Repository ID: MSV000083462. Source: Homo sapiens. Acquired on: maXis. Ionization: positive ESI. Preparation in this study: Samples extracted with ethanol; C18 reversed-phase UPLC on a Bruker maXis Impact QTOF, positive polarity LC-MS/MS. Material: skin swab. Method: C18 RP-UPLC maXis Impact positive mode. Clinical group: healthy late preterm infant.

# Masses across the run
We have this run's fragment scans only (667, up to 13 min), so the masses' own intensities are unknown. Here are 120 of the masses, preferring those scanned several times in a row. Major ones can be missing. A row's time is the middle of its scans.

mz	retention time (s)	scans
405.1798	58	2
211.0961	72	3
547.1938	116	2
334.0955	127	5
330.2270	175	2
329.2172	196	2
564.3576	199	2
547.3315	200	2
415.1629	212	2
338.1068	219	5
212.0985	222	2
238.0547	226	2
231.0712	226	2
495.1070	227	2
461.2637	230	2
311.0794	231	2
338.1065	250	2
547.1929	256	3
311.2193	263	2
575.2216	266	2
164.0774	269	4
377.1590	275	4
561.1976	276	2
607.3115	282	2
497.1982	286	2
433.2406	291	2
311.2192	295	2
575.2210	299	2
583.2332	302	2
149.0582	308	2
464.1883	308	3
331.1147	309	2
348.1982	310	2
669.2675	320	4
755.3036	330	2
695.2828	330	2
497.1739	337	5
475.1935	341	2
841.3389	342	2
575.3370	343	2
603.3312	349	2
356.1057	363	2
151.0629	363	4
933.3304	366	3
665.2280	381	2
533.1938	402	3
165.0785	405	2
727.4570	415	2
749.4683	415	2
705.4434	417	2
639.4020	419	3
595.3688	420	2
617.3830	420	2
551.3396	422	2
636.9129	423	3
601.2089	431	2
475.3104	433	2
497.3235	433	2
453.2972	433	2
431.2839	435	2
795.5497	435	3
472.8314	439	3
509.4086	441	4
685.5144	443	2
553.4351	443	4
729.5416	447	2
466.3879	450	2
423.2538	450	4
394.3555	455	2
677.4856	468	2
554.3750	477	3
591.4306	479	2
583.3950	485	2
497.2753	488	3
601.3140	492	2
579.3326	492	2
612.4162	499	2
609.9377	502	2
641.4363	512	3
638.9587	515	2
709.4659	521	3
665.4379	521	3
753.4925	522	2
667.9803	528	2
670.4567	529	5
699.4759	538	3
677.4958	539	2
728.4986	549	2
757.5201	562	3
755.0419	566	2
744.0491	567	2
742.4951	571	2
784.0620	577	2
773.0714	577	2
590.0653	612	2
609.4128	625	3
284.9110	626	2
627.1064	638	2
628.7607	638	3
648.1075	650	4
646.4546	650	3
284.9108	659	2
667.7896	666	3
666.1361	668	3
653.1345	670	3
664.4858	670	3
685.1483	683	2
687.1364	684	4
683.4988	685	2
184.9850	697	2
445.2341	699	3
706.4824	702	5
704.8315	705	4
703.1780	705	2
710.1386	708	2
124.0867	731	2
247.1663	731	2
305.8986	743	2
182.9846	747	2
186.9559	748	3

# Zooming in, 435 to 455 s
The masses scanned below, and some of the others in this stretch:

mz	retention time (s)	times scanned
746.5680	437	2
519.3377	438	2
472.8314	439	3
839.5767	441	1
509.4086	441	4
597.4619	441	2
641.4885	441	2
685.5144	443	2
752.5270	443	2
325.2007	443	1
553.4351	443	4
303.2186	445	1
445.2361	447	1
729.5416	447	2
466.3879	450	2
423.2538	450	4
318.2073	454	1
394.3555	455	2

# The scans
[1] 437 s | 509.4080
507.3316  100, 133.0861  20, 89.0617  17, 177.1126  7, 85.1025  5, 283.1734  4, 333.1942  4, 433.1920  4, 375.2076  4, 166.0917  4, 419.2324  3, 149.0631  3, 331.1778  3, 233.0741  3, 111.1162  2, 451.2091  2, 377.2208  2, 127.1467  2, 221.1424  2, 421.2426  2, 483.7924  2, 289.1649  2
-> Composition C27H57O8+; not identified further. This scan alone may not settle the call. Much of the strong signal is not assigned to this ion.

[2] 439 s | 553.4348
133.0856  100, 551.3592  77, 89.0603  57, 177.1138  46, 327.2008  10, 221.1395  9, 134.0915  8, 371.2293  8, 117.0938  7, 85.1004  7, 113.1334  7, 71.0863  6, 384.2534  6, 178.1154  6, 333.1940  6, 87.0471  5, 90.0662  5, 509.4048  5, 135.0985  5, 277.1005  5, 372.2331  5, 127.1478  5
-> Likely formula C29H60O9 ([M+H]+, ion C29H61O9+). This scan alone may not settle the call. Confidence 0.87.
Ranked candidates for C29H60O9 [M+H]+: 0.19 CCCCCCCCCCCCCOCCOCCOCCOCCOCCOCCOCCOCCO; 0.81 not listed
Annotated peaks: m/z 71.0863 C5H11+; m/z 85.1004 C6H13+; m/z 89.0603 C4H9O2+; m/z 113.1334 C8H17+; m/z 127.1478 C9H19+; m/z 133.0856 C6H13O3+; m/z 177.1138 C8H17O4+; m/z 221.1395 C10H21O5+; m/z 327.2008 C14H31O8+; m/z 371.2293 C16H35O9+; m/z 509.4048 C27H57O8+ (loss of C2H4O)

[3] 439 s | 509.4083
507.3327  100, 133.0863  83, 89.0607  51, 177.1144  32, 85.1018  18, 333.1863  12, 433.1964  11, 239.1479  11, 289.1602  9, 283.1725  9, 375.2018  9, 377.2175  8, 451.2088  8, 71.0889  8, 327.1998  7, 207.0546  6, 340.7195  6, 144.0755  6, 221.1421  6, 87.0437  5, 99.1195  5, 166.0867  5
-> Best ion formula, uncertain: C27H57O8+. Confidence 0.52.
Ranked candidates for C27H56O8 [M+H]+: 0.21 CCCCCCCCCCCCCOCCOCCOCCOCCOCCOCCOCCO; 0.04 CC(C)CCCCCCCCCCOCCOCCOCCOCCOCCOCCOCCO; 0.75 not listed
Annotated peaks: m/z 85.1018 C6H13+; m/z 87.0437 C4H7O2+; m/z 239.1479 C10H23O6+; m/z 283.1725 C12H27O7+; m/z 327.1998 C14H31O8+

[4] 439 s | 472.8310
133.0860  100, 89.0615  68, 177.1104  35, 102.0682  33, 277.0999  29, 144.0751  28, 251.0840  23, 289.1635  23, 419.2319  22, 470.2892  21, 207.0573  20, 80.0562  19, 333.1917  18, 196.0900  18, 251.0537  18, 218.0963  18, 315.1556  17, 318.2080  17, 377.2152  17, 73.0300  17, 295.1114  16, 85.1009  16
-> By mass alone: 144.0751 C5H10N3O2+, 89.0615 C4H9O2+, 85.1009 C6H13+, 73.0300 C3H5O2+. Possible markers: 89.0615 (polyethylene glycol unit). Formula: undetermined. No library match.

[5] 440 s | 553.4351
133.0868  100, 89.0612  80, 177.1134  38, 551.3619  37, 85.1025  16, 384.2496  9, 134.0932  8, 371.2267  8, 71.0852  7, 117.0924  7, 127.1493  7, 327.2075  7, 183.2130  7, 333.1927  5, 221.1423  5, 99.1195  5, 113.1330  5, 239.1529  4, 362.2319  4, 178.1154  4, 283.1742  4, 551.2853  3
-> Likely formula C29H60O9 ([M+H]+, ion C29H61O9+). This scan alone may not settle the call. Confidence 0.84.
Ranked candidates for C29H60O9 [M+H]+: 0.19 CCCCCCCCCCCCCOCCOCCOCCOCCOCCOCCOCCOCCO; 0.81 not listed
Annotated peaks: m/z 71.0852 C5H11+; m/z 85.1025 C6H13+; m/z 89.0612 C4H9O2+; m/z 113.1330 C8H17+; m/z 117.0924 C6H13O2+; m/z 127.1493 C9H19+; m/z 133.0868 C6H13O3+; m/z 177.1134 C8H17O4+; m/z 183.2130 C13H27+; m/z 371.2267 C16H35O9+

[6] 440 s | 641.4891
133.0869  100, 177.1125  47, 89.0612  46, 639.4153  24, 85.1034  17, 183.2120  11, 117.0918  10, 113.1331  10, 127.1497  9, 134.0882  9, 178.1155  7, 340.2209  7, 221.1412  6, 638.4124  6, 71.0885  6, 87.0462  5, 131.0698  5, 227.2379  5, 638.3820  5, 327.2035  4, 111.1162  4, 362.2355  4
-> Likely formula C33H68O11 ([M+H]+, ion C33H69O11+). This scan alone may not settle the call. Confidence 0.83.
Ranked candidates for C33H68O11 [M+H]+: 0.27 C13-Alcohol-10-ethoxylate, CCCCCCCCCCCCCOCCOCCOCCOCCOCCOCCOCCOCCOCCOCCO; 0.73 not listed
Annotated peaks: m/z 89.0612 C4H9O2+; m/z 113.1331 C8H17+; m/z 117.0918 C6H13O2+; m/z 127.1497 C9H19+; m/z 131.0698 C6H11O3+; m/z 133.0869 C6H13O3+; m/z 177.1125 C8H17O4+; m/z 183.2120 C13H27+; m/z 221.1412 C10H21O5+; m/z 227.2379 C15H31O+

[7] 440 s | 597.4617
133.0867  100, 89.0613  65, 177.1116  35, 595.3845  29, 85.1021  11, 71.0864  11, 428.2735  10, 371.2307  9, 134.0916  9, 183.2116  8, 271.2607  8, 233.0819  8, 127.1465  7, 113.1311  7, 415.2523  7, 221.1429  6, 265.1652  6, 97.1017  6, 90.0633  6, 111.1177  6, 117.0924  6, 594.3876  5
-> Likely formula C31H64O10 ([M+H]+, ion C31H65O10+). This scan alone may not settle the call. Confidence 0.87.
Ranked candidates for C31H64O10 [M+H]+: 0.21 CCCCCCCCCCCCCOCCOCCOCCOCCOCCOCCOCCOCCOCCO; 0.03 CC(C)CCCCCCCCCCOCCOCCOCCOCCOCCOCCOCCOCCOCCO; 0.03 CCCCCCCCCCC(C)COCCOCCOCCOCCOCCOCCOCCOCCOCCO; 0.73 not listed
Annotated peaks: m/z 71.0864 C5H11+; m/z 85.1021 C6H13+; m/z 89.0613 C4H9O2+; m/z 97.1017 C7H13+; m/z 111.1177 C8H15+; m/z 113.1311 C8H17+; m/z 117.0924 C6H13O2+; m/z 127.1465 C9H19+; m/z 133.0867 C6H13O3+; m/z 177.1116 C8H17O4+; m/z 183.2116 C13H27+; m/z 265.1652 C12H25O6+; m/z 271.2607 C17H35O2+; m/z 371.2307 C16H35O9+; m/z 415.2523 C18H39O10+

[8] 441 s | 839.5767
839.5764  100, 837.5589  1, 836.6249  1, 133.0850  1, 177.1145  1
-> Best ion formula, uncertain: C41H84NaO15+. This scan alone may not settle the call.

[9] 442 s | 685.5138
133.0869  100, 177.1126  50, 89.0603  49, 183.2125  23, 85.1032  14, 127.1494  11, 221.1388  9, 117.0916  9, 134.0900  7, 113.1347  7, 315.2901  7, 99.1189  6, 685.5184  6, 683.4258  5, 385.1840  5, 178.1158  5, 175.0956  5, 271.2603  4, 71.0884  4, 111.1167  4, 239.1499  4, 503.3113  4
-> [M+H]+ of C35H72O12; a weak lead is CCCCCCCCCCCCCOCCOCCOCCOCCOCCOCCOCCOCCOCCOCCOCCO or something close to it. Confidence 0.50.
Ranked candidates for C35H72O12 [M+H]+: 0.42 CCCCCCCCCCCCCOCCOCCOCCOCCOCCOCCOCCOCCOCCOCCOCCO; 0.05 CC(C)CCCCCCCCCCOCCOCCOCCOCCOCCOCCOCCOCCOCCOCCOCCO; 0.53 not listed
Annotated peaks: m/z 85.1032 C6H13+; m/z 89.0603 C4H9O2+; m/z 99.1189 C7H15+; m/z 111.1167 C8H15+; m/z 117.0916 C6H13O2+; m/z 127.1494 C9H19+; m/z 133.0869 C6H13O3+; m/z 175.0956 C8H15O4+; m/z 177.1126 C8H17O4+; m/z 183.2125 C13H27+; m/z 221.1388 C10H21O5+; m/z 315.2901 C19H39O3+; m/z 685.5184 C35H73O12+ precursor

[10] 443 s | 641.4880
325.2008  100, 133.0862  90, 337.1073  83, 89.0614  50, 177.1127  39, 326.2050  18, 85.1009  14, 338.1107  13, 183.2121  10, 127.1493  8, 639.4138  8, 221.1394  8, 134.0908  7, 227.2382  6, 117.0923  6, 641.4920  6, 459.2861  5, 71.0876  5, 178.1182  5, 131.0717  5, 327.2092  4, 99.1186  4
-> Likely formula C33H68O11 ([M+H]+, ion C33H69O11+). This scan alone may not settle the call. Confidence 0.85.
Ranked candidates for C33H68O11 [M+H]+: 0.27 C13-Alcohol-10-ethoxylate, CCCCCCCCCCCCCOCCOCCOCCOCCOCCOCCOCCOCCOCCOCCO; 0.73 not listed
Annotated peaks: m/z 71.0876 C5H11+; m/z 85.1009 C6H13+; m/z 89.0614 C4H9O2+; m/z 99.1186 C7H15+; m/z 117.0923 C6H13O2+; m/z 127.1493 C9H19+; m/z 131.0717 C6H11O3+; m/z 133.0862 C6H13O3+; m/z 177.1127 C8H17O4+; m/z 183.2121 C13H27+; m/z 221.1394 C10H21O5+; m/z 227.2382 C15H31O+; m/z 325.2008 C18H29O5+; m/z 459.2861 C20H43O11+; m/z 641.4920 C33H69O11+ precursor

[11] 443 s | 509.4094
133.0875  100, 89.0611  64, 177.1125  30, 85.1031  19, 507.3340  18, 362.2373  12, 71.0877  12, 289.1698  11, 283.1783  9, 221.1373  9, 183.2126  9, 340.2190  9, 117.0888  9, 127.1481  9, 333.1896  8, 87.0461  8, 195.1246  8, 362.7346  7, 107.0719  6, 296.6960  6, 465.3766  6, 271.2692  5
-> Best ion formula, uncertain: C27H57O8+. Confidence 0.52.
Ranked candidates for C27H56O8 [M+H]+: 0.21 CCCCCCCCCCCCCOCCOCCOCCOCCOCCOCCOCCO; 0.04 CC(C)CCCCCCCCCCOCCOCCOCCOCCOCCOCCOCCO; 0.75 not listed
Annotated peaks: m/z 85.1031 C6H13+; m/z 87.0461 C4H7O2+; m/z 107.0719 C4H11O3+; m/z 127.1481 C9H19+; m/z 183.2126 C13H27+; m/z 195.1246 C8H19O5+; m/z 283.1783 C12H27O7+; m/z 465.3766 C25H53O7+ (loss of C2H4O)

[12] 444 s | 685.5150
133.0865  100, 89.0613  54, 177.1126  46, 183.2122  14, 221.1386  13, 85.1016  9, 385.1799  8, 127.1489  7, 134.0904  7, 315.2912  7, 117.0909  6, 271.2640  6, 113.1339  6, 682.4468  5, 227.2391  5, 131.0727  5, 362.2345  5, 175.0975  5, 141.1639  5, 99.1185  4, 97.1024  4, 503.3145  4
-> Likely formula C35H72O12 ([M+H]+, ion C35H73O12+). Confidence 0.89.
Ranked candidates for C35H72O12 [M+H]+: 0.42 CCCCCCCCCCCCCOCCOCCOCCOCCOCCOCCOCCOCCOCCOCCOCCO; 0.05 CC(C)CCCCCCCCCCOCCOCCOCCOCCOCCOCCOCCOCCOCCOCCOCCO; 0.53 not listed
Annotated peaks: m/z 85.1016 C6H13+; m/z 89.0613 C4H9O2+; m/z 97.1024 C7H13+; m/z 99.1185 C7H15+; m/z 113.1339 C8H17+; m/z 117.0909 C6H13O2+; m/z 127.1489 C9H19+; m/z 133.0865 C6H13O3+; m/z 141.1639 C10H21+; m/z 175.0975 C8H15O4+; m/z 177.1126 C8H17O4+; m/z 183.2122 C13H27+; m/z 221.1386 C10H21O5+; m/z 227.2391 C15H31O+; m/z 271.2640 C17H35O2+; m/z 315.2912 C19H39O3+

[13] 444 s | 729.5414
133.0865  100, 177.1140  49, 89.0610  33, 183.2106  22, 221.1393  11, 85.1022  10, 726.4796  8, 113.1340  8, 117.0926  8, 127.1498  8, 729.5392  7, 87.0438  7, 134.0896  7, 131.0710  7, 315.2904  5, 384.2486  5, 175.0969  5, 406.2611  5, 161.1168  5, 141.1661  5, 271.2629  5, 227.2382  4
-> Best ion formula, uncertain: C37H77O13+. Another ion of the same compound would help confirm this. Confidence 0.81.
Annotated peaks: m/z 85.1022 C6H13+; m/z 87.0438 C4H7O2+; m/z 89.0610 C4H9O2+; m/z 113.1340 C8H17+; m/z 117.0926 C6H13O2+; m/z 127.1498 C9H19+; m/z 131.0710 C6H11O3+; m/z 133.0865 C6H13O3+; m/z 161.1168 C8H17O3+; m/z 175.0969 C8H15O4+; m/z 177.1140 C8H17O4+; m/z 183.2106 C13H27+; m/z 221.1393 C10H21O5+; m/z 227.2382 C15H31O+; m/z 271.2629 C17H35O2+; m/z 315.2904 C19H39O3+; m/z 729.5392 C37H77O13+ precursor

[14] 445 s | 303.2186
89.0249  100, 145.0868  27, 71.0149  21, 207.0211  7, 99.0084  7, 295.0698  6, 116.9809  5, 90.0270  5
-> [M+H]+ of C16H30O5; best candidate, uncertain: dibutyl 2-butoxybutanedioate, CCCCOC(=O)CC(OCCCC)C(=O)OCCCC. This scan alone may not settle the call. Confidence 0.51.
Ranked candidates for C16H30O5 [M+H]+: 0.51 dibutyl 2-butoxybutanedioate, CCCCOC(=O)CC(OCCCC)C(=O)OCCCC; 0.08 bis(2-methylpropyl) 2-(2-methylpropoxy)butanedioate, CC(C)COC(=O)CC(OCC(C)C)C(=O)OCC(C)C; 0.41 not listed
Annotated peaks: m/z 89.0249 C3H5O3+; m/z 99.0084 C4H3O3+; m/z 145.0868 C7H13O3+

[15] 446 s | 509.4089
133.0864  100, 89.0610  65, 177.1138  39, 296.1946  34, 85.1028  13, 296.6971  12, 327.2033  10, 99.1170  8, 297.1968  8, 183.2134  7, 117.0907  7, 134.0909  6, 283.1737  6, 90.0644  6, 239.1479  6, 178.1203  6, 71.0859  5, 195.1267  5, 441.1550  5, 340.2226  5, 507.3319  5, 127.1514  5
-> Likely formula C27H56O8 ([M+H]+, ion C27H57O8+). This scan alone may not settle the call. Confidence 0.81.
Ranked candidates for C27H56O8 [M+H]+: 0.10 CCCCCCCCCCCCCOCCOCCOCCOCCOCCOCCOCCO; 0.08 CC(C)CCCCCCCCCCOCCOCCOCCOCCOCCOCCOCCO; 0.82 not listed
Annotated peaks: m/z 71.0859 C5H11+; m/z 85.1028 C6H13+; m/z 99.1170 C7H15+; m/z 117.0907 C6H13O2+; m/z 239.1479 C10H23O6+; m/z 283.1737 C12H27O7+; m/z 327.2033 C14H31O8+

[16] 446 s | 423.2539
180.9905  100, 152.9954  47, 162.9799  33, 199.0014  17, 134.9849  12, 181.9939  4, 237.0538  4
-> [M+H]+ of C20H39O7P; best candidate, uncertain: dibutyl 2-dibutoxyphosphorylbutanedioate, CCCCOC(=O)CC(C(=O)OCCCC)P(=O)(OCCCC)OCCCC. This scan alone may not settle the call. Confidence 0.55.
Ranked candidates for C20H39O7P [M+H]+: 0.55 dibutyl 2-dibutoxyphosphorylbutanedioate, CCCCOC(=O)CC(C(=O)OCCCC)P(=O)(OCCCC)OCCCC; 0.45 not listed
Annotated peaks: m/z 134.9849 C3H4O4P+; m/z 152.9954 C3H6O5P+; m/z 162.9799 C4H4O5P+; m/z 180.9905 C4H6O6P+; m/z 237.0538 C8H14O6P+

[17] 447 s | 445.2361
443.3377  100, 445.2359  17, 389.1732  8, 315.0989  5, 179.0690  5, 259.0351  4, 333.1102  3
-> Appears at about the same time as scan 16, and the two masses fit one molecule, C20H39O7P, as [M+H]+ there and [M+Na]+ here. So this ion is probably C20H39NaO7P+.

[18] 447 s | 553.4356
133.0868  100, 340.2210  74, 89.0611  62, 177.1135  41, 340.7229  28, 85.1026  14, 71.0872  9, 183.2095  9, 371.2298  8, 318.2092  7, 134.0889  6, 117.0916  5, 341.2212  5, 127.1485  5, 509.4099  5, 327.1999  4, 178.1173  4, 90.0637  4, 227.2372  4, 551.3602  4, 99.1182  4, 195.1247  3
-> Likely formula C29H60O9 ([M+H]+, ion C29H61O9+). This scan alone may not settle the call. Confidence 0.81.
Ranked candidates for C29H60O9 [M+H]+: 0.19 CCCCCCCCCCCCCOCCOCCOCCOCCOCCOCCOCCOCCO; 0.81 not listed
Annotated peaks: m/z 71.0872 C5H11+; m/z 85.1026 C6H13+; m/z 89.0611 C4H9O2+; m/z 117.0916 C6H13O2+; m/z 127.1485 C9H19+; m/z 133.0868 C6H13O3+; m/z 177.1135 C8H17O4+; m/z 183.2095 C13H27+; m/z 327.1999 C14H31O8+; m/z 341.2212 C15H33O8+; m/z 371.2298 C16H35O9+; m/z 509.4099 C27H57O8+ (loss of C2H4O)

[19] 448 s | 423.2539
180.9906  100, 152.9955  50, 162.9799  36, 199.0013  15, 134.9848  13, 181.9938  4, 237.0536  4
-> [M+H]+ of C20H39O7P; best candidate, uncertain: dibutyl 2-dibutoxyphosphorylbutanedioate, CCCCOC(=O)CC(C(=O)OCCCC)P(=O)(OCCCC)OCCCC. This scan alone may not settle the call. Confidence 0.57.
Ranked candidates for C20H39O7P [M+H]+: 0.57 dibutyl 2-dibutoxyphosphorylbutanedioate, CCCCOC(=O)CC(C(=O)OCCCC)P(=O)(OCCCC)OCCCC; 0.43 not listed
Annotated peaks: m/z 134.9848 C3H4O4P+; m/z 152.9955 C3H6O5P+; m/z 162.9799 C4H4O5P+; m/z 180.9906 C4H6O6P+; m/z 237.0536 C8H14O6P+

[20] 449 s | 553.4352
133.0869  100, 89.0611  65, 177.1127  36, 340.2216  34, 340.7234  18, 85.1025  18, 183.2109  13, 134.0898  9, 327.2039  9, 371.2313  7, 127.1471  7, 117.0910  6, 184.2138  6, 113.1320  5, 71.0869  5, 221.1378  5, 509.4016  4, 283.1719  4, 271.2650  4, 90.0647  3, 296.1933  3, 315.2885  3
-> Likely formula C29H60O9 ([M+H]+, ion C29H61O9+). This scan alone may not settle the call. Confidence 0.84.
Ranked candidates for C29H60O9 [M+H]+: 0.19 CCCCCCCCCCCCCOCCOCCOCCOCCOCCOCCOCCOCCO; 0.81 not listed
Annotated peaks: m/z 71.0869 C5H11+; m/z 85.1025 C6H13+; m/z 89.0611 C4H9O2+; m/z 113.1320 C8H17+; m/z 117.0910 C6H13O2+; m/z 127.1471 C9H19+; m/z 133.0869 C6H13O3+; m/z 177.1127 C8H17O4+; m/z 183.2109 C13H27+; m/z 221.1378 C10H21O5+; m/z 327.2039 C14H31O8+; m/z 371.2313 C16H35O9+; m/z 509.4016 C27H57O8+ (loss of C2H4O)

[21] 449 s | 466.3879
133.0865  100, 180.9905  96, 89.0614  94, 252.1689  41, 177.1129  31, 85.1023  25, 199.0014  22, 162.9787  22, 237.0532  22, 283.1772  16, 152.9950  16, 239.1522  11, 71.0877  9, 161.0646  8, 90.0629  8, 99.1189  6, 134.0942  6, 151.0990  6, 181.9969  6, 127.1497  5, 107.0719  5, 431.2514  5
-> By mass alone: 127.1497 C9H19+, 99.1189 C7H15+, 89.0614 C4H9O2+, 85.1023 C6H13+. Possible markers: 89.0614 (polyethylene glycol unit). Formula: undetermined. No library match.

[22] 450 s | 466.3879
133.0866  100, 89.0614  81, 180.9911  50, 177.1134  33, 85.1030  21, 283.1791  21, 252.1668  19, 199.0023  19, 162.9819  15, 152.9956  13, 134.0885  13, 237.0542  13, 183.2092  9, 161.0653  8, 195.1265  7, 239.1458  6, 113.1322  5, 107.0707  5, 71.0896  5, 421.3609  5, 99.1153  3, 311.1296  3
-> By mass alone: 89.0614 C4H9O2+, 85.1030 C6H13+. Possible markers: 89.0614 (polyethylene glycol unit). Formula: undetermined. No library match.

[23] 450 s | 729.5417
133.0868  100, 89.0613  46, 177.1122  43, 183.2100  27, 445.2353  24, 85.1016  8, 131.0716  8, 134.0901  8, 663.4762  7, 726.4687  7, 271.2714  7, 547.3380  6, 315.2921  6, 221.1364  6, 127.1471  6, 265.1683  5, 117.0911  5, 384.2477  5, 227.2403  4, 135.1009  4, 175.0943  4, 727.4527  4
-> Best ion formula, uncertain: C37H77O13+. Another ion of the same compound would help confirm this. Confidence 0.70.
Annotated peaks: m/z 85.1016 C6H13+; m/z 89.0613 C4H9O2+; m/z 117.0911 C6H13O2+; m/z 127.1471 C9H19+; m/z 131.0716 C6H11O3+; m/z 133.0868 C6H13O3+; m/z 135.1009 C6H15O3+; m/z 177.1122 C8H17O4+; m/z 183.2100 C13H27+; m/z 221.1364 C10H21O5+; m/z 315.2921 C19H39O3+; m/z 547.3380 C24H51O13+; m/z 663.4762 C35H67O11+

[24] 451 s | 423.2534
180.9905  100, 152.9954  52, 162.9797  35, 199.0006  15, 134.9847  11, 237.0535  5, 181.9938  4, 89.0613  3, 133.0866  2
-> Best ion formula, uncertain: C20H40O7P+. This scan alone may not settle the call. Confidence 0.70.
Ranked candidates for C20H39O7P [M+H]+: 0.33 dibutyl 2-dibutoxyphosphorylbutanedioate, CCCCOC(=O)CC(C(=O)OCCCC)P(=O)(OCCCC)OCCCC; 0.67 not listed
Annotated peaks: m/z 134.9847 C3H4O4P+; m/z 152.9954 C3H6O5P+; m/z 162.9797 C4H4O5P+; m/z 180.9905 C4H6O6P+; m/z 237.0535 C8H14O6P+

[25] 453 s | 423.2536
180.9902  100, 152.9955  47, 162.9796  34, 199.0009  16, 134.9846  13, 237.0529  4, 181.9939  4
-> Best ion formula, uncertain: C20H40O7P+. This scan alone may not settle the call. Confidence 0.70.
Ranked candidates for C20H39O7P [M+H]+: 0.33 dibutyl 2-dibutoxyphosphorylbutanedioate, CCCCOC(=O)CC(C(=O)OCCCC)P(=O)(OCCCC)OCCCC; 0.67 not listed
Annotated peaks: m/z 134.9846 C3H4O4P+; m/z 152.9955 C3H6O5P+; m/z 162.9796 C4H4O5P+; m/z 180.9902 C4H6O6P+; m/z 237.0529 C8H14O6P+

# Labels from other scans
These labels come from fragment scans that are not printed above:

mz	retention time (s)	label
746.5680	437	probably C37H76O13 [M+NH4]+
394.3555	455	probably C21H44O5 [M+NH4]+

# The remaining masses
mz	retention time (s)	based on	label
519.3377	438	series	probably a PEG-type polymer or detergent, one of a series with steps of C2H4O
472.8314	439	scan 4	no label
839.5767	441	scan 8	tentatively C41H84NaO15+
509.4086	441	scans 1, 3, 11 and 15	probably C27H56O8 [M+H]+
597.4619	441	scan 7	probably C31H64O10 [M+H]+
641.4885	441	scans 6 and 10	probably C33H68O11 [M+H]+
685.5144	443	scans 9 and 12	tentatively CCCCCCCCCCCCCOCCOCCOCCOCCOCCOCCOCCOCCOCCOCCOCCO or an isomer, C35H72O12 [M+H]+, usually a lab contaminant
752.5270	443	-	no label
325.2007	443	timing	probably [M+Na]+ of the molecule that gives 303.2186 (tentatively dibutyl 2-butoxybutanedioate), usually a lab contaminant
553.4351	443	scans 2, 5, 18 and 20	probably C29H60O9 [M+H]+
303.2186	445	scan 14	tentatively dibutyl 2-butoxybutanedioate, C16H30O5 [M+H]+, usually a lab contaminant
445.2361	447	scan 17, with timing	probably [M+Na]+ of the molecule that gives 423.2538 (tentatively dibutyl 2-dibutoxyphosphorylbutanedioate), usually a lab contaminant
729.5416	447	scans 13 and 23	tentatively C37H77O13+
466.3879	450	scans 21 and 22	no label
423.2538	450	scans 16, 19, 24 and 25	tentatively dibutyl 2-dibutoxyphosphorylbutanedioate, C20H39O7P [M+H]+, usually a lab contaminant
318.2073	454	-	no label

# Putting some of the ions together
- At 445 s, 2 masses probably come from one molecule, tentatively dibutyl 2-butoxybutanedioate (C16H30O5), usually a lab contaminant: 303.2186 [M+H]+ and 325.2007 [M+Na]+.
- At 450 s, 2 masses probably come from one molecule, tentatively dibutyl 2-dibutoxyphosphorylbutanedioate (C20H39O7P), usually a lab contaminant: 423.2538 [M+H]+ and 445.2361 [M+Na]+.